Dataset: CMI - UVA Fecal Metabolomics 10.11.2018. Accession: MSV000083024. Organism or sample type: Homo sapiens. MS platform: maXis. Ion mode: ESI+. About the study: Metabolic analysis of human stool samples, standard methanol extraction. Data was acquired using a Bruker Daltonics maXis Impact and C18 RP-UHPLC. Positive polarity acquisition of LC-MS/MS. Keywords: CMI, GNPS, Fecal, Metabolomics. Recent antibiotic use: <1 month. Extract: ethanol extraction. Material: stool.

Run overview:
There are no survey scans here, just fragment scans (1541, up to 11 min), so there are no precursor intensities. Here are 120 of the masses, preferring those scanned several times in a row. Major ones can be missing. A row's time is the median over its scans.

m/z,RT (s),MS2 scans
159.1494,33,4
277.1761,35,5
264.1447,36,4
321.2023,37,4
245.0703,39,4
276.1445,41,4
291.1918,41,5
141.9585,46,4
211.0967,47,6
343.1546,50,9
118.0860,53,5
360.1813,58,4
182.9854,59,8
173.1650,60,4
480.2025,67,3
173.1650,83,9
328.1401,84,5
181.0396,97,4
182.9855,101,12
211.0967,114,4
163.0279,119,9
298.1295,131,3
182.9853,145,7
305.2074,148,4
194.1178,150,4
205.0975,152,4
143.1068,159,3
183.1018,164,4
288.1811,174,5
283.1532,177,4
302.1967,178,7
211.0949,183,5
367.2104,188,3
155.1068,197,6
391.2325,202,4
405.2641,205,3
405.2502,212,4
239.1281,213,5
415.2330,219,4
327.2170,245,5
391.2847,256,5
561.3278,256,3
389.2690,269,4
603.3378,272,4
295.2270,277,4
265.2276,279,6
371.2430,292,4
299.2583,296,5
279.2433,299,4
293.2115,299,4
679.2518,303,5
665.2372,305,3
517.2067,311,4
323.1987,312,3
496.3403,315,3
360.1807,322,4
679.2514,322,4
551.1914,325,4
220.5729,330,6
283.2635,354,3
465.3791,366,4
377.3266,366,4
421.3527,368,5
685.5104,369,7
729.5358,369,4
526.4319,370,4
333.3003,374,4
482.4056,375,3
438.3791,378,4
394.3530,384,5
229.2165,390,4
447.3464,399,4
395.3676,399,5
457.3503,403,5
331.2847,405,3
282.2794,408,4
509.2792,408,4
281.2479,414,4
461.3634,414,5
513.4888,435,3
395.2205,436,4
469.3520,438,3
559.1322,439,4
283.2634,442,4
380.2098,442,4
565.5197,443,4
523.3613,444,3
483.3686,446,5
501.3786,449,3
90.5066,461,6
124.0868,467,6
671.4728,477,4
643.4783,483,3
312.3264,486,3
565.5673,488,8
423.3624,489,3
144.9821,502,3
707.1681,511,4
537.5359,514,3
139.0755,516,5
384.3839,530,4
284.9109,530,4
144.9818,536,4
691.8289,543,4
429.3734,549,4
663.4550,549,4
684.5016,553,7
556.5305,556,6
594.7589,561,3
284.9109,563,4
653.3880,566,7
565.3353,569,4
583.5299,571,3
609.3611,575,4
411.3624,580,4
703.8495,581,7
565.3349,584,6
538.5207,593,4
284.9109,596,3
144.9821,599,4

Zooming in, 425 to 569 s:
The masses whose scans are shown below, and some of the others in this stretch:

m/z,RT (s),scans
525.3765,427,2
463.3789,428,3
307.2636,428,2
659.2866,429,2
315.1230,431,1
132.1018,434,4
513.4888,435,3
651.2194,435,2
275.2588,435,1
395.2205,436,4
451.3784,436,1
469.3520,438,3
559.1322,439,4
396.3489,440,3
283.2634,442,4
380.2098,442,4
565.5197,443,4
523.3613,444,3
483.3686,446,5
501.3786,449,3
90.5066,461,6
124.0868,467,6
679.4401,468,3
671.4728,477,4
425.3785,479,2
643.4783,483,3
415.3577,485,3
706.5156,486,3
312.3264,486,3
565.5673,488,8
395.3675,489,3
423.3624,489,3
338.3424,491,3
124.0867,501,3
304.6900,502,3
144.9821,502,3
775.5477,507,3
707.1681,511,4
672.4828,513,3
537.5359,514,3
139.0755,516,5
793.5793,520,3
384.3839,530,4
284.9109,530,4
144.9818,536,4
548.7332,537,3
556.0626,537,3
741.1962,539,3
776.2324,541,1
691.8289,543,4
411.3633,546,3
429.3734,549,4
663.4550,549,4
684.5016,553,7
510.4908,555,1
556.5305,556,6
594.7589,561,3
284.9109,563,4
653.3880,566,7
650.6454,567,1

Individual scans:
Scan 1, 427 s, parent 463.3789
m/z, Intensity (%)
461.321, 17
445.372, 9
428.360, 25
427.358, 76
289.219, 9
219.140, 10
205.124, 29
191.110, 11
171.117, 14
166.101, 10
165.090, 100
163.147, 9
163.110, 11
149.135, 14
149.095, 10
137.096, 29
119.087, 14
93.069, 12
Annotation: Tentative composition C29H51O4+.

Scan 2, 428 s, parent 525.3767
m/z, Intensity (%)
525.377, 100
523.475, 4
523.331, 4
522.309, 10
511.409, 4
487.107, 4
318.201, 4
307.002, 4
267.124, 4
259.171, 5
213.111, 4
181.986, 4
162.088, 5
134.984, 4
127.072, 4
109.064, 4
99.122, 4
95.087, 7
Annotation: Fragments with one fitting formula: 109.064 C7H9O+.

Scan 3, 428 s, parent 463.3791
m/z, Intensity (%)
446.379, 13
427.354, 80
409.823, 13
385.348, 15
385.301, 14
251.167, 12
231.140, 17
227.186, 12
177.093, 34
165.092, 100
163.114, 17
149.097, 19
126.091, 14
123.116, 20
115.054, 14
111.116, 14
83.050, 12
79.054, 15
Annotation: Likely formula C29H50O4 ([M+H]+, ion C29H51O4+).

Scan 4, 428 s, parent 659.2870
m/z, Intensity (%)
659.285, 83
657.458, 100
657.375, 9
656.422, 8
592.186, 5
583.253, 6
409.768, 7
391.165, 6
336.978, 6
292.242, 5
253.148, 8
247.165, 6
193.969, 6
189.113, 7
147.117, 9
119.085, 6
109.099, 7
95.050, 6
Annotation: Tentative composition C33H50NaO8P2+. Another ion of the same compound would help confirm this.

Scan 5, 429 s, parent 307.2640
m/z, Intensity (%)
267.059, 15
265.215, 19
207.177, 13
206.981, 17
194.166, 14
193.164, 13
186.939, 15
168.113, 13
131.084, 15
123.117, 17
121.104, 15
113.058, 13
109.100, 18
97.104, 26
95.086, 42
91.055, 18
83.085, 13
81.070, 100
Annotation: Composition C20H35O2+; not identified further.

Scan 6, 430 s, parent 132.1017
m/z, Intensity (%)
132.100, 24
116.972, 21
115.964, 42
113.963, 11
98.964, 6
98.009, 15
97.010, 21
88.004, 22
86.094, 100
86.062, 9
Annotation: Tentative composition C6H14NO2+. This scan alone may not settle the call. Much of the strong signal is not assigned to this ion.

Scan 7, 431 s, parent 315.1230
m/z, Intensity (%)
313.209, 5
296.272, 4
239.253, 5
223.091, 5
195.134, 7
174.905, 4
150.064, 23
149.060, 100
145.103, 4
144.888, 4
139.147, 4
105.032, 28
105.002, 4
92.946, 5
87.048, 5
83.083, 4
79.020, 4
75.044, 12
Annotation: Tentatively Diethylene glycol dibenzoate, O=C(OCCOCCOC(=O)c1ccccc1)c1ccccc1 or a related isomer (C18H18O5, [M+H]+). This scan alone may not settle the call. Estimated probability 0.69.
Ranked candidates for C18H18O5 [M+H]+: 39% Diethylene glycol dibenzoate, O=C(OCCOCCOC(=O)c1ccccc1)c1ccccc1; 61% not listed
Fragment ions: 75.044 C3H7O2+; 105.032 C7H5O+; 149.060 C9H9O2+

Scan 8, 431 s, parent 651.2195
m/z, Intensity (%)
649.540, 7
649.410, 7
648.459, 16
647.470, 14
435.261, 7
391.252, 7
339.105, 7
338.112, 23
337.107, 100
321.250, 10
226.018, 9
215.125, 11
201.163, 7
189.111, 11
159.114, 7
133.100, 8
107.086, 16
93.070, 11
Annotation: Composition C36H36NaO10+; not identified further. This scan alone may not settle the call. Estimated probability 0.95.
Fragment ions: 93.070 C7H9+; 107.086 C8H11+; 189.111 C9H17O4+; 201.163 C15H21+; 215.125 C9H20NaO4+; 337.107 C20H17O5+; 339.105 C14H20NaO8+

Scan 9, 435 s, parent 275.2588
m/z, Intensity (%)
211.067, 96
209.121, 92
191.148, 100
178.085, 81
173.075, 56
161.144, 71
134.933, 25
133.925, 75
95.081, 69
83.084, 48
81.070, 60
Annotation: Tentative composition C16H35O3+. May be an in-source fragment.

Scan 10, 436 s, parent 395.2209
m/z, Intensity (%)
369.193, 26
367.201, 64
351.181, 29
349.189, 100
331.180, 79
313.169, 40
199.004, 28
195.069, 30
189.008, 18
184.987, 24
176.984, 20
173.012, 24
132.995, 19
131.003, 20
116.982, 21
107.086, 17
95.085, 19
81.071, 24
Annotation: Fragments with one fitting formula: 107.086 C8H11+, 95.085 C7H11+.

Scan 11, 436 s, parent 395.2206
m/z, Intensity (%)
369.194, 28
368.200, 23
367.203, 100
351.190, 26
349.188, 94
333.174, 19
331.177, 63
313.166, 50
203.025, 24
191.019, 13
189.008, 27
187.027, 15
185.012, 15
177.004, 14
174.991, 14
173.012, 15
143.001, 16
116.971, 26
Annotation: Reads as iron adduct ion (FeC17H38N3O2Na+). Estimated probability 0.70.

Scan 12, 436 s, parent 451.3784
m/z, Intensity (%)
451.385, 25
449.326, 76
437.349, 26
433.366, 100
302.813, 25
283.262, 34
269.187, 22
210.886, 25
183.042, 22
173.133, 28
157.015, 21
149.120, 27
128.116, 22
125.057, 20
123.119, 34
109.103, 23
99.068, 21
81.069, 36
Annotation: Tentative composition C28H51O4+. Much of the strong signal is not assigned to this ion.

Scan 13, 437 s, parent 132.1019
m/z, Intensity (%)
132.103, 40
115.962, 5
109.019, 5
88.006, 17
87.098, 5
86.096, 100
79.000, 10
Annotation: Tentatively Leucine, CC(C)CC(N)C(=O)O or a related isomer (C6H13NO2, [M+H]+). Estimated probability 0.52. Likely class: Carboxylic acids and derivatives.
Fragment ions: 86.096 C5H12N+

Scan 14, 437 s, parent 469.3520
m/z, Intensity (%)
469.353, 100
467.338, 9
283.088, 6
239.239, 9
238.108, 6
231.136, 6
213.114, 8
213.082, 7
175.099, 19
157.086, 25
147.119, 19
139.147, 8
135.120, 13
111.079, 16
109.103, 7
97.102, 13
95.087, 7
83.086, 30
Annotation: Fragments with one fitting formula: 157.086 C8H13O3+, 83.086 C6H11+.

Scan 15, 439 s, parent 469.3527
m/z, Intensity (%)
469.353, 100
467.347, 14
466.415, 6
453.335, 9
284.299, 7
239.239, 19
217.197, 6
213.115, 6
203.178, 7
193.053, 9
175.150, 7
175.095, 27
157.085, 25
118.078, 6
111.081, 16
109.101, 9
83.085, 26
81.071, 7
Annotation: Tentative composition C27H49O6+.

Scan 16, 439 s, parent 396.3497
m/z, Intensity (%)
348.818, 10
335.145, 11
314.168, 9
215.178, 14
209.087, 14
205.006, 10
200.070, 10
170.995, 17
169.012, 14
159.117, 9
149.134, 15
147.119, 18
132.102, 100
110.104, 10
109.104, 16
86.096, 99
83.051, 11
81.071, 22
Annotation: Fragments with one fitting formula: 132.102 C6H14NO2+, 86.096 C5H12N+.

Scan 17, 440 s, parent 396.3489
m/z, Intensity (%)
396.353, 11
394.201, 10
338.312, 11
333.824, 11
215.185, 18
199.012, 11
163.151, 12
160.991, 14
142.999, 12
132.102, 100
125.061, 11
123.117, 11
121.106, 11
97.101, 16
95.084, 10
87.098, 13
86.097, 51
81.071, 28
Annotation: Tentatively the lipid FA 18:1 amide of leucine (C24H45NO3, [M+H]+). This scan alone may not settle the call. Estimated probability 0.54.
Fragment ions: 86.097 C5H12N+; 97.101 C7H13+; 123.117 C9H15+; 132.102 C6H14NO2+

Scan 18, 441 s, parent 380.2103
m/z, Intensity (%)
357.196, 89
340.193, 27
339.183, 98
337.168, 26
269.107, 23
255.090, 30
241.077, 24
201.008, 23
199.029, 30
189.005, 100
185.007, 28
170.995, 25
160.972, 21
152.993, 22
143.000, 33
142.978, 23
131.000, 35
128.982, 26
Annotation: Not annotated.

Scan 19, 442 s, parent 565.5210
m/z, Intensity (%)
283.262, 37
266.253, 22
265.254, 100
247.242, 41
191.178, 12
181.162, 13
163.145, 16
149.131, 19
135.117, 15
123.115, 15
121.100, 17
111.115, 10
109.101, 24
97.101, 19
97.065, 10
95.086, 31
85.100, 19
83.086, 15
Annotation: Composition C36H69O4+; not identified further. This scan alone may not settle the call.

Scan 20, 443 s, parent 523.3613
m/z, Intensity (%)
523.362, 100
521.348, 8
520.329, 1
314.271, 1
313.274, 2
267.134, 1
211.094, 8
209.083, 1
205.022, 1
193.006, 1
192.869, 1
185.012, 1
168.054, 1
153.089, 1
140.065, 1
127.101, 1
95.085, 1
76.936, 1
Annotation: Tentative composition C28H52NaO7+.

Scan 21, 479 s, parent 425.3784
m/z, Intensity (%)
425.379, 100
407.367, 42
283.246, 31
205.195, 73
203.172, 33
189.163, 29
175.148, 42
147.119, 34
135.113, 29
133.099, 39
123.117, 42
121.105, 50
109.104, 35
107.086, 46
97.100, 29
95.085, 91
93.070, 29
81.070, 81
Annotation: Composition C30H49O+; not identified further. Estimated probability 1.00. Likely class: Prenol lipids.
Ranked candidates: 14% Lupenone, C=C(C)C1CCC2(C)CCC3(C)C(CCC4C5(C)CCC(=O)C(C)(C)C5CCC43C)C12 as [M+H]+; 10% Betulin, C=C(C)C1CCC2(CO)CCC3(C)C(CCC4C5(C)CCC(O)C(C)(C)C5CCC43C)C12 as [M+H-H2O]+; 5% Protopanaxadiol, CC(C)=CCCC(C)(O)C1CCC2(C)C1C(O)CC1C3(C)CCC(O)C(C)(C)C3CCC12C as [M+H-2H2O]+; 71% not listed
Fragment ions: 81.070 C6H9+; 93.070 C7H9+; 95.085 C7H11+; 97.100 C7H13+; 123.117 C9H15+; 175.148 C13H19+; 189.163 C14H21+; 205.195 C15H25+; 407.367 C30H47+; 425.379 C30H49O+ (precursor)

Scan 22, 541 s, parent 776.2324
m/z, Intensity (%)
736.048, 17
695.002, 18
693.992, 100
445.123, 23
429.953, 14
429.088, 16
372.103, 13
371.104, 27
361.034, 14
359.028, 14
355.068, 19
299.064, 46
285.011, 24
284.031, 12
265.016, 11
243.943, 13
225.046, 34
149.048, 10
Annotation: Likely siloxane background ion. This scan alone may not settle the call. Estimated probability 0.93.

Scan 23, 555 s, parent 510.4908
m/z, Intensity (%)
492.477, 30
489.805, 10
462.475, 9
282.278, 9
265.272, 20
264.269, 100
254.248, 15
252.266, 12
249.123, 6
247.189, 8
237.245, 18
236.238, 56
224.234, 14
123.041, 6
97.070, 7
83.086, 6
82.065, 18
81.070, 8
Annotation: Fragments with one fitting formula: 83.086 C6H11+, 82.065 C5H8N+, 81.070 C6H9+.

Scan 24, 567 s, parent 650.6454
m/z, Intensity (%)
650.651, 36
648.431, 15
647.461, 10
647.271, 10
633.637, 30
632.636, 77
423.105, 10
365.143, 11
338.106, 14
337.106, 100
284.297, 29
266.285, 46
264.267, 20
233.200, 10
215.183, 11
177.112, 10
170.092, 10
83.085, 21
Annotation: Tentative composition C42H84NO3+.

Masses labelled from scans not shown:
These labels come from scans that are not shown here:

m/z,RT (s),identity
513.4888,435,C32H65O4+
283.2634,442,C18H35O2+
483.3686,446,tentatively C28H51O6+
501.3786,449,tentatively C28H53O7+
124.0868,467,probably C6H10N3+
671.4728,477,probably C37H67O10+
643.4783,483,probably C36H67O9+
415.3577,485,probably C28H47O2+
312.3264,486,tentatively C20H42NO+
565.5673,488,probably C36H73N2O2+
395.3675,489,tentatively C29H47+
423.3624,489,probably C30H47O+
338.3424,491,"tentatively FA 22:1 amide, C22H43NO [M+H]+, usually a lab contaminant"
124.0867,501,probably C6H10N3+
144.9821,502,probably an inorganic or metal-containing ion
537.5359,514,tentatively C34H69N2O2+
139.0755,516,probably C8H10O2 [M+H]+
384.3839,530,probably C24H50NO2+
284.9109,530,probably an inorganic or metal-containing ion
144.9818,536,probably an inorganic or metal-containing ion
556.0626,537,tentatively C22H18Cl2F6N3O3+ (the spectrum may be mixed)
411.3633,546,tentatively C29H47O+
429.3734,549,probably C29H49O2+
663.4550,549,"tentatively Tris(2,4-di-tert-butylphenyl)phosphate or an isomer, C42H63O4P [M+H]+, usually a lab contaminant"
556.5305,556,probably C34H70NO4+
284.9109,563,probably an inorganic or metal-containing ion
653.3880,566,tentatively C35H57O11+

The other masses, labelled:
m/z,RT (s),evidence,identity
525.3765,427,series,"probably a PEG-type polymer or detergent, in a series 44.026 Da apart in neutral mass"
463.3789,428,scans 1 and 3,probably C29H50O4 [M+H]+
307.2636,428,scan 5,probably C20H35O2+
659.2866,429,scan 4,tentatively C33H50NaO8P2+
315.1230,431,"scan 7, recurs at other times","tentatively Diethylene glycol dibenzoate or an isomer, C18H18O5 [M+H]+, usually a lab contaminant (perhaps background, or a peak's tail)"
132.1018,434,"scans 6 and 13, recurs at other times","tentatively Leucine or an isomer, C6H13NO2 [M+H]+ (perhaps background, or a peak's tail)"
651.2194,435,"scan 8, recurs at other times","probably C36H36NaO10+ (perhaps background, or a peak's tail)"
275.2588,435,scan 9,tentatively C16H35O3+
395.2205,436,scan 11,probably an iron adduct ion
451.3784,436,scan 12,tentatively C28H51O4+ (the spectrum may be mixed)
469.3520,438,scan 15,tentatively C27H49O6+
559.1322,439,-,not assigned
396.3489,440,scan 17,"tentatively FA 18:1 amide of leucine, C24H45NO3 [M+H]+"
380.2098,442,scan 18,not assigned
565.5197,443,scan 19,probably C36H69O4+
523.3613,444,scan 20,tentatively C28H52NaO7+
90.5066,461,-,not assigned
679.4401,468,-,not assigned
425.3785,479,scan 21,C30H49O+
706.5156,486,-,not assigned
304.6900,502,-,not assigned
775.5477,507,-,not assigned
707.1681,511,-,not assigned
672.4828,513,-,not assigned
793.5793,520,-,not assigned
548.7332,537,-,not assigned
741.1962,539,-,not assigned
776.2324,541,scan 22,probably a siloxane background ion
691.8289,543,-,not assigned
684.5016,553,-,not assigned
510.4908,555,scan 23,not assigned
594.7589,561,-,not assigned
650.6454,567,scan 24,tentatively C42H84NO3+